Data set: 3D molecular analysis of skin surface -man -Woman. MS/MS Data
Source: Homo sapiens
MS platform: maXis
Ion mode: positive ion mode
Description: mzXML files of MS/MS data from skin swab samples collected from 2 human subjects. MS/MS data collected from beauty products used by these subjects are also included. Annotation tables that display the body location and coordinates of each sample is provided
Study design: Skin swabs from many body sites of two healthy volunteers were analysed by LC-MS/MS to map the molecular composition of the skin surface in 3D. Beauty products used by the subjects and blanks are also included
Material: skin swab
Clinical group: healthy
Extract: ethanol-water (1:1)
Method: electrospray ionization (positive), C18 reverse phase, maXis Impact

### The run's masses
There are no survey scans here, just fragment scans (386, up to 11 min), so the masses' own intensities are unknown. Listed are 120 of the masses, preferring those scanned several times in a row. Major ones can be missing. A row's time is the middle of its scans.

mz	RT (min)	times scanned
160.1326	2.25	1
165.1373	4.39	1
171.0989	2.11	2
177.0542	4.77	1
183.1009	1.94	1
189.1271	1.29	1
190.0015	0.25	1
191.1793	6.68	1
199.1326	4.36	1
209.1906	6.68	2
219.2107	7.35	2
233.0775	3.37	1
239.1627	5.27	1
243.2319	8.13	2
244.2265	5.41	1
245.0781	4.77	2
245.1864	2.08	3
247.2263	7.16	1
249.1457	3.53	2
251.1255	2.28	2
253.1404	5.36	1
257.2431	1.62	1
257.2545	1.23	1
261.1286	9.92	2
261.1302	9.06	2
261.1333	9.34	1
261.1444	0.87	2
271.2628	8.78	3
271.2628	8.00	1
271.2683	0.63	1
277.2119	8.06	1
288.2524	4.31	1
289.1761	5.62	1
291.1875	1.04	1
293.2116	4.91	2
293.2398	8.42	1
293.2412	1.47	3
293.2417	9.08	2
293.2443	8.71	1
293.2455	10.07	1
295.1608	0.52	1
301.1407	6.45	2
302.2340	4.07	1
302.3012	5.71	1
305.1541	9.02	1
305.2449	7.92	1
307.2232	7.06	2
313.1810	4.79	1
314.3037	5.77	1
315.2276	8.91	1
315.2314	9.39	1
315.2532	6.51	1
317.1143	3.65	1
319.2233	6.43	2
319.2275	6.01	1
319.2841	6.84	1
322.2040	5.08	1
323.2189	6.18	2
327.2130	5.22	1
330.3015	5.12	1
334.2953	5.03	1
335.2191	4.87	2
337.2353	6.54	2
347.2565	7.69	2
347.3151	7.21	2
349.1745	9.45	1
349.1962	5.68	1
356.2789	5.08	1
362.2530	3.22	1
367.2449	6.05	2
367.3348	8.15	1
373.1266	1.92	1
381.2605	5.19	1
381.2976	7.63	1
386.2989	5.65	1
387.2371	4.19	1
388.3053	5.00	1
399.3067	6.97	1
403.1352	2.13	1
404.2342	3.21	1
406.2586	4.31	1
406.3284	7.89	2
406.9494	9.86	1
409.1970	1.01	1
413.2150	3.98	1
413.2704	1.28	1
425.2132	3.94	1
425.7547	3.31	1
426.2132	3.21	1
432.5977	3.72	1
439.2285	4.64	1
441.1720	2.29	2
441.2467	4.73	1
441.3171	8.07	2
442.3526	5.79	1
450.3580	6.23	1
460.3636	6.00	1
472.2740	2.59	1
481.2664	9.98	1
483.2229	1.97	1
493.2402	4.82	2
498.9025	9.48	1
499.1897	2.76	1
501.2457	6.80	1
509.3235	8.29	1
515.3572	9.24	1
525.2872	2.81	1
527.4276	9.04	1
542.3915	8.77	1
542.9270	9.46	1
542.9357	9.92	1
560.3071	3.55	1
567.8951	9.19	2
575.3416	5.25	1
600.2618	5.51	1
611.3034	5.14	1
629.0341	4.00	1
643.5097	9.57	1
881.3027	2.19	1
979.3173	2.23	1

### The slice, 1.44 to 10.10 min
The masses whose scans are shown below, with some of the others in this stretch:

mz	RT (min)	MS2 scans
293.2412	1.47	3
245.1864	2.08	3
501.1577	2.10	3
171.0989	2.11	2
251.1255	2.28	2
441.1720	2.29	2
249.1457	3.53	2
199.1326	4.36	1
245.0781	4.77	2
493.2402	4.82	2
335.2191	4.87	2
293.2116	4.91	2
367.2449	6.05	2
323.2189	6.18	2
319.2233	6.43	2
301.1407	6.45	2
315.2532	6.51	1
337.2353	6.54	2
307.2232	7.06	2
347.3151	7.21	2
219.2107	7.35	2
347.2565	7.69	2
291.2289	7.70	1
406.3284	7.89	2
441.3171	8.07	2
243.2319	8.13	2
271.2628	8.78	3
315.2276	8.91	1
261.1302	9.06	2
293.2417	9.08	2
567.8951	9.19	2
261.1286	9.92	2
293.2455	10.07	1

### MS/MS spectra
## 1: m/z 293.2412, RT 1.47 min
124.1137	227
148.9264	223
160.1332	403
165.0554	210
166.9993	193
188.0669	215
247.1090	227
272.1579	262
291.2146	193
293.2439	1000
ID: Ion formula probably C14H33N2O4+. A better scan would help confirm this. Some main peaks are unassigned, so the spectrum may be mixed.

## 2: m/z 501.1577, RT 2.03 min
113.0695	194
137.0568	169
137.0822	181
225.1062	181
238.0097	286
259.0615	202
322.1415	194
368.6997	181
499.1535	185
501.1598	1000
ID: Tentatively Kelampayoside A, COc1cc(OC2OC(COC3OCC(O)(CO)C3O)C(O)C(O)C2O)cc(OC)c1OC or a related isomer (C20H30O13, [M+Na]+). Another ion of the same compound would help confirm this.
Peaks: 259.0615 C14H11O5+ | 137.0822 C5H13O4+ | 137.0568 C6H10NaO2+

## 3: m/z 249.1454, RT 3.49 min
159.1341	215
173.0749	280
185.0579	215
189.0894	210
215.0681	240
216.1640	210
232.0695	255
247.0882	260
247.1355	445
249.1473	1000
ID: Ion formula probably C13H22NaO3+. Another ion of the same compound would help confirm this. Some main peaks are unassigned, so the spectrum may be mixed.

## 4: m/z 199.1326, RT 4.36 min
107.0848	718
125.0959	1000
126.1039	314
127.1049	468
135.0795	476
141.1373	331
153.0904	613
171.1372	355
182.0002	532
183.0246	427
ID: Ion formula probably C11H19O3+.
Peaks: 171.1372 C10H19O2+ | 153.0904 C9H13O2+ | 135.0795 C9H11O+ | 125.0959 C8H13O+ | 107.0848 C8H11+

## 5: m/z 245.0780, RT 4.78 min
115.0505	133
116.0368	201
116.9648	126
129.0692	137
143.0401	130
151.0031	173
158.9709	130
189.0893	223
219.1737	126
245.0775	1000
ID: Ion formula probably C12H14NaO4+. Another ion of the same compound would help confirm this.

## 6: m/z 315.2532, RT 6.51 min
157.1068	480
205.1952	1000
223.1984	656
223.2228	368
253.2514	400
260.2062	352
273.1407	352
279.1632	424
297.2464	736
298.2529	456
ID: A weak lead: MG 15:1, C18H34O4, [M+H]+. Some main peaks are unassigned, so the spectrum may be mixed.

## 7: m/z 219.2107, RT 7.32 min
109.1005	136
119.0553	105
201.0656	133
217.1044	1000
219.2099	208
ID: Composition C16H27+; not identified further. Another ion of the same compound would help confirm this. Some main peaks are unassigned, so the spectrum may be mixed.

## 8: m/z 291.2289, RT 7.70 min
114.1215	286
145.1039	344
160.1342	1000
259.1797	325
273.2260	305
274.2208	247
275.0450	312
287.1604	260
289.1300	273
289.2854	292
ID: Ion formula probably C17H32NaO2+. Another ion of the same compound would help confirm this. Some main peaks are unassigned, so the spectrum may be mixed.

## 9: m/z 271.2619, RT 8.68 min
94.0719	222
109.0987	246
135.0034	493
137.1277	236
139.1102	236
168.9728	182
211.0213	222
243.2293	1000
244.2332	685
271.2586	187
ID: Ion formula probably C17H35O2+. A better scan would help confirm this. Some main peaks are unassigned, so the spectrum may be mixed.

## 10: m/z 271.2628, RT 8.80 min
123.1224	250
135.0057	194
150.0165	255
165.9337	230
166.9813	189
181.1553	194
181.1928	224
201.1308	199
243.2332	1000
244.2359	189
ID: Ion formula probably C17H35O2+. A better scan would help confirm this. Some main peaks are unassigned, so the spectrum may be mixed.

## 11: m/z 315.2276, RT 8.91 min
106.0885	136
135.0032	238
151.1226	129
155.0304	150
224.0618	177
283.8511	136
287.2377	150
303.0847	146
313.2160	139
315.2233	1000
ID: Ion formula probably C14H32N2NaO4+. Another ion of the same compound would help confirm this.

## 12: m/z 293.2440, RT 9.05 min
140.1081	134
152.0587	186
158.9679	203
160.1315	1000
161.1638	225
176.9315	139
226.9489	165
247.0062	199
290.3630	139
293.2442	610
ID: Composition C14H33N2O4+; not identified further. Some main peaks are unassigned, so the spectrum may be mixed.

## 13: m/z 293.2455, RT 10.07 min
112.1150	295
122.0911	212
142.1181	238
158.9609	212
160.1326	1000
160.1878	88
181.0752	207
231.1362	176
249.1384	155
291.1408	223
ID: Tentatively Edetol, CC(O)CN(CCN(CC(C)O)CC(C)O)CC(C)O (C14H32N2O4, [M+H]+). Some main peaks are unassigned, so the spectrum may be mixed.

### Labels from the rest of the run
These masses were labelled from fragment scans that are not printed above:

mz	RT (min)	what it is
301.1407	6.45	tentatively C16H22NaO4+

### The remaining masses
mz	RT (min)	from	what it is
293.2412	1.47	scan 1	tentatively C14H33N2O4+ (the spectrum may be mixed)
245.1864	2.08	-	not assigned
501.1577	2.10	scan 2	tentatively Kelampayoside A or an isomer, C20H30O13 [M+Na]+
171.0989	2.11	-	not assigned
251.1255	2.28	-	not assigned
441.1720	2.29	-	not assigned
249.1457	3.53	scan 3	tentatively C13H22NaO3+ (the spectrum may be mixed)
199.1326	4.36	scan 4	tentatively C11H19O3+
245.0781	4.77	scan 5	tentatively C12H14NaO4+
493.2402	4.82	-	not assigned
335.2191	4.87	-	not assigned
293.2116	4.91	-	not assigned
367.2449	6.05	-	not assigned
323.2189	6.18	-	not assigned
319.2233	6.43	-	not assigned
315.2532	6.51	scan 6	tentatively MG 15:1, C18H34O4 [M+H]+ (the spectrum may be mixed)
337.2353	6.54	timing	probably [M+Na]+ of the molecule that gives 315.2532 (tentatively MG 15:1)
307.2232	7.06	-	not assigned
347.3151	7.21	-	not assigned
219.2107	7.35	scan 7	probably C16H27+ (the spectrum may be mixed)
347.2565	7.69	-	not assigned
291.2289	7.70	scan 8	tentatively C17H32NaO2+ (the spectrum may be mixed)
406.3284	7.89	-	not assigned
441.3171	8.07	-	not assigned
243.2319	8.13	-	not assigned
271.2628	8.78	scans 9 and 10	tentatively C17H35O2+ (the spectrum may be mixed)
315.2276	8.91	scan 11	tentatively C14H32N2NaO4+
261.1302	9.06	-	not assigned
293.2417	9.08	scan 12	probably C14H33N2O4+ (the spectrum may be mixed)
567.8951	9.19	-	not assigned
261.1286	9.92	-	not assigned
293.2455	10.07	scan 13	tentatively Edetol, C14H32N2O4 [M+H]+ (the spectrum may be mixed), usually a lab contaminant

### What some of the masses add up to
- At 6.51 min, 2 masses probably come from one molecule, tentatively MG 15:1 (C18H34O4): 315.2532 [M+H]+ and 337.2353 [M+Na]+.